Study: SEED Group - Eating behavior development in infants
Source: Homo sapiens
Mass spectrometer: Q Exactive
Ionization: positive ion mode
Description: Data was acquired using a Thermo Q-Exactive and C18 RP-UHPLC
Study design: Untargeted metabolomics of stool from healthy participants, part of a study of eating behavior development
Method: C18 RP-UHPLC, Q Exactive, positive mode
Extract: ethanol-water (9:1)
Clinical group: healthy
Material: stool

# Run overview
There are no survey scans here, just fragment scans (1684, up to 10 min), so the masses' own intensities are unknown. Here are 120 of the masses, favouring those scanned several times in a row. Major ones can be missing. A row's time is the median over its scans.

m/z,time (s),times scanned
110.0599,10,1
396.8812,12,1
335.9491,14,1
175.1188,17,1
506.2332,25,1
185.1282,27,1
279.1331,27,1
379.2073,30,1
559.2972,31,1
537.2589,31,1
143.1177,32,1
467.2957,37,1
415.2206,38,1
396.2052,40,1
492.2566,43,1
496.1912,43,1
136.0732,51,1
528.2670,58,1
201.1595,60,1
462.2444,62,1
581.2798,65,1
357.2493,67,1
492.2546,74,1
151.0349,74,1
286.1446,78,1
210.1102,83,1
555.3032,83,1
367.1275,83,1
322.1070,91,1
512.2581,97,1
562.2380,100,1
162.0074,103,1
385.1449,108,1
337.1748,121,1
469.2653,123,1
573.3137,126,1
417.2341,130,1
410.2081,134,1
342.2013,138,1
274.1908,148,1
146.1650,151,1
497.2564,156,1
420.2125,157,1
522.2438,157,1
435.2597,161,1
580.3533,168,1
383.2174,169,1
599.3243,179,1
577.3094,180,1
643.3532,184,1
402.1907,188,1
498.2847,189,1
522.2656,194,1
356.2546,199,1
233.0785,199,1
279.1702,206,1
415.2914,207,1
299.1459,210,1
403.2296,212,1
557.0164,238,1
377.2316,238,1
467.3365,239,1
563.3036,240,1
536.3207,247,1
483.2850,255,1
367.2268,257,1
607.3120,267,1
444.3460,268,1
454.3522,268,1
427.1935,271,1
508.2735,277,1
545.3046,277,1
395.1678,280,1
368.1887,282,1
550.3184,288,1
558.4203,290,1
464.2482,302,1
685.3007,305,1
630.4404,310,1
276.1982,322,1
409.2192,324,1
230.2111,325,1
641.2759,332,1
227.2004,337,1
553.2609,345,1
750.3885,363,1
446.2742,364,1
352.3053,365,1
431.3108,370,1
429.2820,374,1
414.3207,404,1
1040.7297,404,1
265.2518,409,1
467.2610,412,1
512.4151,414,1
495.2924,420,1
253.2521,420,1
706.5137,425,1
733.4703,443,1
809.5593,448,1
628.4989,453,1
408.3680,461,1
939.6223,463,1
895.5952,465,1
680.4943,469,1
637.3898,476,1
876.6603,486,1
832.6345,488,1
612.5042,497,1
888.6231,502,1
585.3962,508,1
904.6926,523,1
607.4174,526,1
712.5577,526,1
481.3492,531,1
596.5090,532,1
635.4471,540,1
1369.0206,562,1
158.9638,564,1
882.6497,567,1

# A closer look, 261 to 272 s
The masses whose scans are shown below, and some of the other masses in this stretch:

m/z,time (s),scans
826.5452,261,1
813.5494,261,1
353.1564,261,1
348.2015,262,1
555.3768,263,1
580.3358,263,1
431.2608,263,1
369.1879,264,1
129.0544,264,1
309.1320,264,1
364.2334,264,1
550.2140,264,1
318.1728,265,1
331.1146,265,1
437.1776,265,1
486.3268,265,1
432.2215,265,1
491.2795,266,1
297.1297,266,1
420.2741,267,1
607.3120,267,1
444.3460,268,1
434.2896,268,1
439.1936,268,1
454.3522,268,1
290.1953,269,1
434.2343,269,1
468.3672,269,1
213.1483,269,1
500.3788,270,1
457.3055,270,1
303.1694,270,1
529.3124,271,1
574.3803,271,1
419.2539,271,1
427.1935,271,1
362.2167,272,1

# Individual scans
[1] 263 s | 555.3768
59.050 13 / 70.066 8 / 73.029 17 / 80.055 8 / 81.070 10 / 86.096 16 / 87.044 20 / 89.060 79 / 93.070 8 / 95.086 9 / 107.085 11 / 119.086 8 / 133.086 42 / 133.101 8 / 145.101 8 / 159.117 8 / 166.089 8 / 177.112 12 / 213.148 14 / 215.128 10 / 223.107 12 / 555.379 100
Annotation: Ion C31H52N2NaO5+, likely [M+Na]+ of C31H52N2O5; structure open. Another ion of the same compound would help confirm this. (p = 0.71).
Peak formulas, by exact mass: 59.050 C3H7O+; 70.066 C4H8N+; 73.029 C3H5O2+; 81.070 C6H9+; 86.096 C5H12N+; 87.044 C4H7O2+; 93.070 C7H9+; 95.086 C7H11+; 107.085 C8H11+; 119.086 C9H11+; 145.101 C11H13+; 159.117 C12H15+; 213.148 C12H21O3+; 215.128 C11H19O4+; 223.107 C11H15N2O3+; 555.379 C31H52N2NaO5+ (precursor)

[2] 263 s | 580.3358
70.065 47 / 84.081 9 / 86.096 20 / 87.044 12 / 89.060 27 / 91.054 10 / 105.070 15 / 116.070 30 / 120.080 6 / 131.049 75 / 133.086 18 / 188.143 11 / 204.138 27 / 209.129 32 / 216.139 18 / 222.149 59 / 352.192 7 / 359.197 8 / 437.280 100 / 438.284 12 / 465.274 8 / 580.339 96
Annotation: Fragments with one fitting formula: 120.080 C8H10N+, 116.070 C5H10NO2+, 105.070 C8H9+, 91.054 C7H7+, 89.060 C4H9O2+, 87.044 C4H7O2+, 86.096 C5H12N+, 84.081 C5H10N+, 70.065 C4H8N+. Commonly read as 89.060 (polyethylene glycol unit), 86.096 (leucine or isoleucine immonium), 70.065 (proline immonium), though other structures fit.

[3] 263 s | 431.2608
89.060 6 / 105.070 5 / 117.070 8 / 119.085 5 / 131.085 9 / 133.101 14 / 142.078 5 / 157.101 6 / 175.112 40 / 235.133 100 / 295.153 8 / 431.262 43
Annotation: Fragments with one fitting formula: 157.101 C12H13+, 131.085 C10H11+, 117.070 C9H9+, 105.070 C8H9+, 89.060 C4H9O2+. Candidate ion formulas, none certain: C26H39O3S+ 0.25.

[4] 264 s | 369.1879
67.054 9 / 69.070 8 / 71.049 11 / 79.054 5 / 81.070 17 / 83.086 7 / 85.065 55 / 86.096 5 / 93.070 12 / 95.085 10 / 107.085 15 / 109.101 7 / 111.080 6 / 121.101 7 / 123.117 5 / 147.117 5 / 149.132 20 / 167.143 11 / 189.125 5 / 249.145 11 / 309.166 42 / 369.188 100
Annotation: Ion C17H30NaO7+, likely [M+Na]+ of C17H30O7; structure open. (p = 0.93).
Peak formulas, by exact mass: 67.054 C5H7+; 69.070 C5H9+; 71.049 C4H7O+; 79.054 C6H7+; 81.070 C6H9+; 83.086 C6H11+; 85.065 C5H9O+; 93.070 C7H9+; 95.085 C7H11+; 107.085 C8H11+; 109.101 C8H13+; 111.080 C7H11O+; 121.101 C9H13+; 123.117 C9H15+; 147.117 C11H15+; 149.132 C11H17+; 167.143 C11H19O+; 189.125 C11H18NaO+ (C6H12O6 lost); 249.145 C13H22NaO3+ (C4H8O4 lost); 309.166 C15H26NaO5+ (C2H4O2 lost); 369.188 C17H30NaO7+ (precursor)

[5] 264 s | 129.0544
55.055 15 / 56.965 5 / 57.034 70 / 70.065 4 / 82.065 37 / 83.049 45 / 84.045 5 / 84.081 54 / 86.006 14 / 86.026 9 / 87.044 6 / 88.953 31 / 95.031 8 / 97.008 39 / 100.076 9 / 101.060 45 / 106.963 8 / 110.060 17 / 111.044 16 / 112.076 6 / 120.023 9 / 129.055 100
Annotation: Precursor loses H2O to 111.044, CO to 101.060, CH2O2 to 83.049, C2H2O3 to 55.055. Fragments with one fitting formula: 111.044 C6H7O2+, 101.060 C5H9O2+, 87.044 C4H7O2+, 84.045 C4H6NO+, 83.049 C5H7O+, 57.034 C3H5O+, 55.055 C4H7+.

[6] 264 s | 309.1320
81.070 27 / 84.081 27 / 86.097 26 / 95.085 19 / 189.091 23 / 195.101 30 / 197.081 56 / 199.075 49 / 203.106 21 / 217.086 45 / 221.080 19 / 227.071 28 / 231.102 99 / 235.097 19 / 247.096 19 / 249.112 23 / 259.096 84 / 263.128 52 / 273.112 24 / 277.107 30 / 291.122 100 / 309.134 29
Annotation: Level 4: C16H20O6 | [M+H]+.
Peak formulas, by exact mass: 81.070 C6H9+; 95.085 C7H11+; 189.091 C12H13O2+ (C4H8O4 lost); 195.101 C11H15O3+ (C5H6O3 lost); 197.081 C10H13O4+ (C6H8O2 lost); 199.075 C13H11O2+; 203.106 C13H15O2+ (C3H6O4 lost); 217.086 C13H13O3+ (C3H8O3 lost); 221.080 C12H13O4+ (C4H8O2 lost); 227.071 C14H11O3+; 231.102 C14H15O3+ (C2H6O3 lost); 235.097 C13H15O4+ (C3H6O2 lost); 247.096 C14H15O4+ (C2H6O2 lost); 249.112 C14H17O4+ (C2H4O2 lost); 259.096 C15H15O4+; 263.128 C15H19O4+ (CH2O2 lost); 273.112 C16H17O4+ (2 H2O lost); 277.107 C15H17O5+ (CH4O lost); 291.122 C16H19O5+ (H2O lost); 309.134 C16H21O6+ (precursor)

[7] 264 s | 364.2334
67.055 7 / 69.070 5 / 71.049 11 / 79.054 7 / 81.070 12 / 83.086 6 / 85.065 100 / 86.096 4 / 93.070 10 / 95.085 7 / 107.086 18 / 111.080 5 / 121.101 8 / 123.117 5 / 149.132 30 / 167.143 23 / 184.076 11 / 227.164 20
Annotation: Elutes with scan 4, and the two masses fit one molecule, C17H30O7, as [M+Na]+ there and [M+NH4]+ here. The ion is then C17H34NO7+.
Peak formulas, by exact mass: 67.055 C5H7+; 69.070 C5H9+; 71.049 C4H7O+; 79.054 C6H7+; 81.070 C6H9+; 83.086 C6H11+; 85.065 C5H9O+; 93.070 C7H9+; 95.085 C7H11+; 107.086 C8H11+; 111.080 C7H11O+; 121.101 C9H13+; 123.117 C9H15+; 149.132 C11H17+; 167.143 C11H19O+ (C6H15NO6 lost); 184.076 C12H10NO+; 227.164 C13H23O3+ (C4H11NO4 lost)

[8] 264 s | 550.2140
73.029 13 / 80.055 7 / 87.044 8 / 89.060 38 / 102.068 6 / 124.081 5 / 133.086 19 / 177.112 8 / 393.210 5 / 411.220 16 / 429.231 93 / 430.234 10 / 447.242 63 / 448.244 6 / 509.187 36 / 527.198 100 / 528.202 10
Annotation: Fragments with one fitting formula: 89.060 C4H9O2+, 87.044 C4H7O2+, 73.029 C3H5O2+. Commonly read as 89.060 (polyethylene glycol unit), though other structures fit.

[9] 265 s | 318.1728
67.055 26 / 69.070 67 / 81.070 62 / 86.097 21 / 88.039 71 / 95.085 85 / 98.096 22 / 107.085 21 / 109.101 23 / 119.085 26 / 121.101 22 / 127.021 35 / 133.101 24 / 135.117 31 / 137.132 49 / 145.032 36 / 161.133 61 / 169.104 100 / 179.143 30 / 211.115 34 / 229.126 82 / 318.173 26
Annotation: Composition C15H28NO4S+; not identified further. (p = 0.98). Likely class: Carboxylic acids and derivatives.
Peak formulas, by exact mass: 67.055 C5H7+; 69.070 C5H9+; 81.070 C6H9+; 86.097 C5H12N+; 88.039 C3H6NO2+; 95.085 C7H11+; 98.096 C6H12N+; 107.085 C8H11+; 109.101 C8H13+; 119.085 C9H11+; 121.101 C9H13+ (C6H15NO4S lost); 127.021 C6H7OS+ (C9H21NO3 lost); 135.117 C10H15+ (C5H13NO4S lost); 137.132 C10H17+ (C5H11NO4S lost); 145.032 C6H9O2S+ (C9H19NO2 lost); 161.133 C12H17+; 169.104 C10H17S+ (C5H11NO4 lost); 179.143 C12H19O+ (C3H9NO3S lost); 211.115 C12H19OS+ (C3H9NO3 lost); 229.126 C12H21O2S+ (C3H7NO2 lost); 318.173 C15H28NO4S+ (precursor)

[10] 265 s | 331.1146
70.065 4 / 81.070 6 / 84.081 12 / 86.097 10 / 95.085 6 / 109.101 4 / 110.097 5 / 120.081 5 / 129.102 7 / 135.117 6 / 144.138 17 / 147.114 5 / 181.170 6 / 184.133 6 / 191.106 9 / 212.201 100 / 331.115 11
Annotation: Comes out with scan 6, and together they fit one molecule, C16H20O6, as [M+H]+ there and [M+Na]+ here. From this scan alone: Fragments with one fitting formula: 144.138 C8H18NO+, 135.117 C10H15+, 129.102 C6H13N2O+, 120.081 C8H10N+, 95.085 C7H11+, 86.097 C5H12N+, 84.081 C5H10N+, 81.070 C6H9+.

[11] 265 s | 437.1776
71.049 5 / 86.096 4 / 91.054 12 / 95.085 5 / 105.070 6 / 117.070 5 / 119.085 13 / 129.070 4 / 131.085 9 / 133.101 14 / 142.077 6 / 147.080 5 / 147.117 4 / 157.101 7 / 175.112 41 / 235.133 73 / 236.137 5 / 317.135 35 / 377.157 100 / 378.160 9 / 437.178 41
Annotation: Ion C20H30NaO9+, likely [M+Na]+ of C20H30O9; structure open. (p = 0.98). Likely class: Carboxylic acids and derivatives.
Structure candidates for C20H30O9 [M+Na]+, most likely first: 11% C=C(CCOC(C)=O)CC1CC(OC(C)=O)C(OC(C)=O)C(CCOC(C)=O)O1; 9% CC(=O)OC(C)CC(CC(CC1CC2CC(CC(=O)O2)O1)OC(C)=O)OC(C)=O (in silico); 5% CC(=O)OC(C)CC(CC(CC1CC(OC(C)=O)C=CO1)OC(C)=O)OC(C)=O (in silico); 4% C=CC(CC(COC(C)=O)OC(C)=O)OC(C=C)CC(COC(C)=O)OC(C)=O; 71% other
Peak formulas, by exact mass: 71.049 C4H7O+; 91.054 C7H7+; 95.085 C7H11+; 105.070 C8H9+; 117.070 C9H9+; 119.085 C9H11+; 129.070 C10H9+; 131.085 C10H11+; 147.080 C10H11O+; 147.117 C11H15+; 157.101 C12H13+; 175.112 C12H15O+; 235.133 C14H19O3+; 317.135 C16H22NaO5+ (C4H8O4 lost); 377.157 C18H26NaO7+ (C2H4O2 lost); 437.178 C20H30NaO9+ (precursor)

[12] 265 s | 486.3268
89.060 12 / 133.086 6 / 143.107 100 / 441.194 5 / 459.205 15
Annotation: Tentatively CCCCCC(=O)OCCOCCOCCOCCOCCOCCOCCOCCO (C22H44O10, [M+NH4]+). (p = 0.52).
Structure candidates for C22H44O10 [M+NH4]+, most likely first: 52% CCCCCC(=O)OCCOCCOCCOCCOCCOCCOCCOCCO; 48% other
Peak formulas, by exact mass: 89.060 C4H9O2+; 143.107 C8H15O2+

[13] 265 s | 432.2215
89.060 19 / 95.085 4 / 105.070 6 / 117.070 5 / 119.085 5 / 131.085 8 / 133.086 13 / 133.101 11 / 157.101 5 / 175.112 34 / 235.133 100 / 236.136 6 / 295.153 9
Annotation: Elutes with scan 11, and the two masses fit one molecule, C20H30O9, as [M+Na]+ there and [M+NH4]+ here. That would make the ion C20H34NO9+.
Peak formulas, by exact mass: 89.060 C4H9O2+; 95.085 C7H11+; 105.070 C8H9+; 117.070 C9H9+; 119.085 C9H11+; 131.085 C10H11+; 157.101 C12H13+; 175.112 C12H15O+; 235.133 C14H19O3+ (C6H15NO6 lost); 295.153 C16H23O5+ (C4H11NO4 lost)

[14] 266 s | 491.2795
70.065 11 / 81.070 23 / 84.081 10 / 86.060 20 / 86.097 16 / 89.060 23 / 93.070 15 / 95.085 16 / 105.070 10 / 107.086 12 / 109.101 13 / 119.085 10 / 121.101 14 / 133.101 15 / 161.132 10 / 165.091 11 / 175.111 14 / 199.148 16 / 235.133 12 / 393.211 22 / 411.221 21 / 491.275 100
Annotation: Fragments with one fitting formula: 161.132 C12H17+, 121.101 C9H13+, 119.085 C9H11+, 109.101 C8H13+, 107.086 C8H11+, 105.070 C8H9+, 95.085 C7H11+, 93.070 C7H9+, 89.060 C4H9O2+, 86.097 C5H12N+, 86.060 C4H8NO+, 84.081 C5H10N+, 81.070 C6H9+, 70.065 C4H8N+. Commonly read as 89.060 (polyethylene glycol unit), 86.097 (leucine or isoleucine immonium), 84.081 (lysine or pipecolate immonium), though other structures fit.

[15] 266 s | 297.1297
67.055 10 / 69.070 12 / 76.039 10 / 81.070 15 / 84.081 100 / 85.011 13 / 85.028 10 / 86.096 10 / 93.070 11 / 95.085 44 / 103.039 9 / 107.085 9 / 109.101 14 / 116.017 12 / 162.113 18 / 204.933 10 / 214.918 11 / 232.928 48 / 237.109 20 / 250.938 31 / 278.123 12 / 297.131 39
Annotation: Precursor loses C2H4O2 to 237.109. Fragments with one fitting formula: 162.113 C7H16NO3+, 109.101 C8H13+, 107.085 C8H11+, 103.039 C4H7O3+, 95.085 C7H11+, 93.070 C7H9+, 86.096 C5H12N+, 85.028 C4H5O2+, 84.081 C5H10N+, 81.070 C6H9+, 76.039 C2H6NO2+, 69.070 C5H9+, 67.055 C5H7+. Commonly read as 84.081 (lysine or pipecolate immonium), though other structures fit.

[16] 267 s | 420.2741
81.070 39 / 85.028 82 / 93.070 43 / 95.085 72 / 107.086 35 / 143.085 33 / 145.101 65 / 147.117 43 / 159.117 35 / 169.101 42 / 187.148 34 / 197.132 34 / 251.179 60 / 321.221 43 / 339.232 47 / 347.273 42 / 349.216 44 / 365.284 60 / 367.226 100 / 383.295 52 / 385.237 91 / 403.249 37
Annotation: Likely Dehydrocholic acid, CC(CCC(=O)O)C1CCC2C3C(=O)CC4CC(=O)CCC4(C)C3CC(=O)C12C or a close isomer (C24H34O5, [M+NH4]+). (p = 0.72). Likely class: Steroids and steroid derivatives.
Peak formulas, by exact mass: 81.070 C6H9+; 85.028 C4H5O2+; 93.070 C7H9+; 95.085 C7H11+; 107.086 C8H11+; 143.085 C11H11+; 145.101 C11H13+; 147.117 C11H15+; 159.117 C12H15+; 169.101 C13H13+; 187.148 C14H19+; 197.132 C15H17+; 321.221 C23H29O+; 339.232 C23H31O2+; 349.216 C24H29O2+; 367.226 C24H31O3+ (2 H2O + NH3 lost); 385.237 C24H33O4+ (H2O + NH3 lost); 403.249 C24H35O5+ (NH3 lost)

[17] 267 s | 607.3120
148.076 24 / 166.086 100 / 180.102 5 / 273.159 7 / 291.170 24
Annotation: Tentative composition C33H43N4O7+. (p = 0.88). Likely class: Tetrapyrroles and derivatives.
Peak formulas, by exact mass: 148.076 C9H10NO+; 166.086 C9H12NO2+; 180.102 C10H14NO2+; 273.159 C16H21N2O2+; 291.170 C16H23N2O3+

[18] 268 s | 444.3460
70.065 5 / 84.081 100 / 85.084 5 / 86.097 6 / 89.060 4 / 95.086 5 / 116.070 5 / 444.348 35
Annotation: Ion C28H46NO3+, likely [M+H]+ of C28H45NO3; structure open. (p = 0.84).
Peak formulas, by exact mass: 70.065 C4H8N+; 84.081 C5H10N+; 86.097 C5H12N+; 95.086 C7H11+; 116.070 C5H10NO2+; 444.348 C28H46NO3+ (precursor)

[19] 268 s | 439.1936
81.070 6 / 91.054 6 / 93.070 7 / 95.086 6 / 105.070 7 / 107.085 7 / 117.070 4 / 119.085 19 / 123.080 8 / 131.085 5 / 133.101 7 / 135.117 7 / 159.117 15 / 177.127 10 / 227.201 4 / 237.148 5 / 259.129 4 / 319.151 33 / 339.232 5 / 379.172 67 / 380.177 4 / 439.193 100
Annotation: Ion C20H32NaO9+, likely [M+Na]+ of C20H32O9; structure open. (p = 0.98). Likely class: Carboxylic acids and derivatives.
Peak formulas, by exact mass: 81.070 C6H9+; 91.054 C7H7+; 93.070 C7H9+; 95.086 C7H11+; 105.070 C8H9+; 107.085 C8H11+; 117.070 C9H9+; 119.085 C9H11+; 123.080 C8H11O+; 131.085 C10H11+; 135.117 C10H15+; 159.117 C12H15+; 177.127 C12H17O+; 227.201 C14H27O2+; 237.148 C14H21O3+; 259.129 C14H20NaO3+ (C6H12O6 lost); 319.151 C16H24NaO5+ (C4H8O4 lost); 379.172 C18H28NaO7+ (C2H4O2 lost); 439.193 C20H32NaO9+ (precursor)

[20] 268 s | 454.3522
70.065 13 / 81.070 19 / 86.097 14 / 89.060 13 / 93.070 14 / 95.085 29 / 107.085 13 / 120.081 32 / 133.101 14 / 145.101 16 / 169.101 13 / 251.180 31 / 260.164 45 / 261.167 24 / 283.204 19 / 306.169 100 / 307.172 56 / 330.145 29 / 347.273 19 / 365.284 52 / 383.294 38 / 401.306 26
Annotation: Tentative composition C26H48NO5+. (p = 0.61).
Peak formulas, by exact mass: 81.070 C6H9+; 93.070 C7H9+; 95.085 C7H11+; 107.085 C8H11+; 145.101 C11H13+; 169.101 C13H13+; 365.284 C26H37O+; 383.294 C26H39O2+; 401.306 C26H41O3+ (2 H2O + NH3 lost)

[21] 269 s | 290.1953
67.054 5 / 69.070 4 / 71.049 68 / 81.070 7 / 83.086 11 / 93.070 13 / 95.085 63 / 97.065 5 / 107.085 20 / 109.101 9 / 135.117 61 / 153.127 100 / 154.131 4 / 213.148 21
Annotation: Ion C14H28NO5+, likely [M+NH4]+ of C14H24O5; structure open. (p = 0.83).
Peak formulas, by exact mass: 67.054 C5H7+; 69.070 C5H9+; 71.049 C4H7O+; 81.070 C6H9+; 83.086 C6H11+; 93.070 C7H9+; 95.085 C7H11+ (C7H17NO5 lost); 97.065 C6H9O+ (C8H19NO4 lost); 107.085 C8H11+; 109.101 C8H13+ (C6H15NO5 lost); 135.117 C10H15+; 153.127 C10H17O+ (C4H11NO4 lost); 213.148 C12H21O3+ (C2H7NO2 lost)

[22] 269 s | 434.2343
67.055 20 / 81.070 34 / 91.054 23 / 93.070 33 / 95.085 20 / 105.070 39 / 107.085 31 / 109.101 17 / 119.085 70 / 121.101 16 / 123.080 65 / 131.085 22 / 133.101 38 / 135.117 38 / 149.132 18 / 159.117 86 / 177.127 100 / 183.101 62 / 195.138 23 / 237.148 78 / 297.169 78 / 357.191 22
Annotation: Fragments with one fitting formula: 159.117 C12H15+, 149.132 C11H17+, 135.117 C10H15+, 131.085 C10H11+, 123.080 C8H11O+, 121.101 C9H13+, 119.085 C9H11+, 109.101 C8H13+, 107.085 C8H11+, 105.070 C8H9+, 95.085 C7H11+, 93.070 C7H9+, 91.054 C7H7+, 81.070 C6H9+, 67.055 C5H7+. Commonly read as 91.054 (benzyl or tropylium), though other structures fit.

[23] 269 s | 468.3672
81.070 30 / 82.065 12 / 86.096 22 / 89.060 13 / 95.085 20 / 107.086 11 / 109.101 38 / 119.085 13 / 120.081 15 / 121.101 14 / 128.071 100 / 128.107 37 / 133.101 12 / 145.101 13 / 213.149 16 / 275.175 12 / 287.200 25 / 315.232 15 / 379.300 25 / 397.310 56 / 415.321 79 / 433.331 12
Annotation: Composition C27H50NO5+; not identified further. (p = 0.95). Likely class: Steroids and steroid derivatives.
Peak formulas, by exact mass: 81.070 C6H9+; 95.085 C7H11+; 107.086 C8H11+; 109.101 C8H13+; 119.085 C9H11+; 121.101 C9H13+; 145.101 C11H13+; 213.149 C12H21O3+; 379.300 C27H39O+; 397.310 C27H41O2+; 415.321 C27H43O3+ (2 H2O + NH3 lost); 433.331 C27H45O4+ (H2O + NH3 lost)

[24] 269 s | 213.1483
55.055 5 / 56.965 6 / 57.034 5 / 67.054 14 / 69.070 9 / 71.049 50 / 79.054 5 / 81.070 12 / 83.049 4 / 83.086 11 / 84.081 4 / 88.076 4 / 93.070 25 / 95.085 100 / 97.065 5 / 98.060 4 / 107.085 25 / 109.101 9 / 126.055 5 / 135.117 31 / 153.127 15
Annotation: Composition C12H21O3+; not identified further. (p = 1.00).
Peak formulas, by exact mass: 55.055 C4H7+ (C8H14O3 lost); 57.034 C3H5O+ (C9H16O2 lost); 67.054 C5H7+ (C7H14O3 lost); 69.070 C5H9+ (C7H12O3 lost); 71.049 C4H7O+ (C8H14O2 lost); 79.054 C6H7+ (C6H14O3 lost); 81.070 C6H9+ (C6H12O3 lost); 83.049 C5H7O+ (C7H14O2 lost); 83.086 C6H11+ (C6H10O3 lost); 93.070 C7H9+ (C5H12O3 lost); 95.085 C7H11+ (C5H10O3 lost); 97.065 C6H9O+ (C6H12O2 lost); 107.085 C8H11+ (C4H10O3 lost); 109.101 C8H13+ (C4H8O3 lost); 135.117 C10H15+ (C2H6O3 lost); 153.127 C10H17O+ (C2H4O2 lost)

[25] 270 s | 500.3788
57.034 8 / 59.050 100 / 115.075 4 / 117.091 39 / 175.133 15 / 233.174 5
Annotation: [M+NH4]+ of C24H50O9, probably PPG (8), CC(O)COC(C)COC(C)COC(C)COC(C)COC(C)COC(C)COC(C)CO. (p = 0.72). Likely class: Organooxygen compounds.
Structure candidates for C24H50O9 [M+NH4]+, most likely first: 72% PPG (8), CC(O)COC(C)COC(C)COC(C)COC(C)COC(C)COC(C)COC(C)CO; 6% CC(O)COC(C)COC(C)COC(C)COCC(C)OCC(C)OCC(C)OCC(C)O; 22% other
Peak formulas, by exact mass: 57.034 C3H5O+; 59.050 C3H7O+; 115.075 C6H11O2+; 117.091 C6H13O2+; 175.133 C9H19O3+; 233.174 C12H25O4+

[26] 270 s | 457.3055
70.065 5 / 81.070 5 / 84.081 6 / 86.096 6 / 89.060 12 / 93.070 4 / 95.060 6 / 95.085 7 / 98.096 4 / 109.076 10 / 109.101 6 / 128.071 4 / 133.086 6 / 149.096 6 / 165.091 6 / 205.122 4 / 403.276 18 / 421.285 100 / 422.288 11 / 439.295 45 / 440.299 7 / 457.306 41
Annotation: Ion C27H41N2O4+, likely [M+H]+ of C27H40N2O4; structure open. (p = 0.72).
Peak formulas, by exact mass: 70.065 C4H8N+; 81.070 C6H9+; 84.081 C5H10N+; 86.096 C5H12N+; 93.070 C7H9+; 95.060 C5H7N2+; 95.085 C7H11+; 98.096 C6H12N+; 109.076 C6H9N2+; 109.101 C8H13+; 128.071 C6H10NO2+; 149.096 C10H13O+; 165.091 C10H13O2+; 205.122 C13H17O2+; 403.276 C27H35N2O+ (3 H2O lost); 421.285 C27H37N2O2+ (2 H2O lost); 439.295 C27H39N2O3+ (H2O lost); 457.306 C27H41N2O4+ (precursor)

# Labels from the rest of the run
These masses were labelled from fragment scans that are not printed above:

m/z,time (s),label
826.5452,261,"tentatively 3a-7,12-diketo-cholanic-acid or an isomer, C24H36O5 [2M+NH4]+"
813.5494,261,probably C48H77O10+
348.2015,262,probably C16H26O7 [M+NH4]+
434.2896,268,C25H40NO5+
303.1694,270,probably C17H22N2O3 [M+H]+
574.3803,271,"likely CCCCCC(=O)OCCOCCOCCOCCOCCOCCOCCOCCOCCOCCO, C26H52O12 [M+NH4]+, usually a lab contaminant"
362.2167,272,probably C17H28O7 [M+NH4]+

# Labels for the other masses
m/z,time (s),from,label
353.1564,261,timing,probably [M+Na]+ of the molecule that gives 348.2015 (C16H26O7)
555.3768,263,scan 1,probably C31H52N2O5 [M+Na]+
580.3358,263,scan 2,unlabelled
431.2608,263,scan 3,unlabelled
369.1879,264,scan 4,probably C17H30O7 [M+Na]+
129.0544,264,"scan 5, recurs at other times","unlabelled (perhaps background, or a peak's tail)"
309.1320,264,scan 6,probably C16H20O6 [M+H]+
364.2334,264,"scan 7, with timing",probably [M+NH4]+ of the molecule that gives 369.1879 (C17H30O7)
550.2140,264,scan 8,unlabelled
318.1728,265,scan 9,C15H28NO4S+
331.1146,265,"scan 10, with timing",probably [M+Na]+ of the molecule that gives 309.1320 (C16H20O6)
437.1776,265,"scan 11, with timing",probably [M+Na]+ of the molecule that gives 432.2215 (C20H30O9)
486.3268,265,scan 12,"tentatively CCCCCC(=O)OCCOCCOCCOCCOCCOCCOCCOCCO, C22H44O10 [M+NH4]+, usually a lab contaminant"
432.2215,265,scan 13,probably C20H30O9 [M+NH4]+
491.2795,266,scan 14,unlabelled
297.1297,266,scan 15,unlabelled
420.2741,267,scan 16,"likely Dehydrocholic acid or an isomer, C24H34O5 [M+NH4]+"
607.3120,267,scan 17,tentatively C33H43N4O7+
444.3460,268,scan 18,probably C28H45NO3 [M+H]+
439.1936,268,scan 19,probably C20H32O9 [M+Na]+
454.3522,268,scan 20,tentatively C26H48NO5+
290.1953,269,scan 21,probably C14H24O5 [M+NH4]+
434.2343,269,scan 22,unlabelled
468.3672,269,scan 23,C27H50NO5+
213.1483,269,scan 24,C12H21O3+
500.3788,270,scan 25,"likely PPG (8), C24H50O9 [M+NH4]+, usually a lab contaminant"
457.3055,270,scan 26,probably C27H40N2O4 [M+H]+
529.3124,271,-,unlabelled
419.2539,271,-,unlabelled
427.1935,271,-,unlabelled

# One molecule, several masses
- At 262 s, 2 masses probably come from one molecule, C16H26O7: 348.2015 [M+NH4]+ and 353.1564 [M+Na]+.
- At 264 s, 2 masses probably come from one molecule, C17H30O7: 369.1879 [M+Na]+ and 364.2334 [M+NH4]+.
- At 264 s, 2 masses probably come from one molecule, C16H20O6: 309.1320 [M+H]+ and 331.1146 [M+Na]+.
- At 265 s, 2 masses probably come from one molecule, C20H30O9: 432.2215 [M+NH4]+ and 437.1776 [M+Na]+.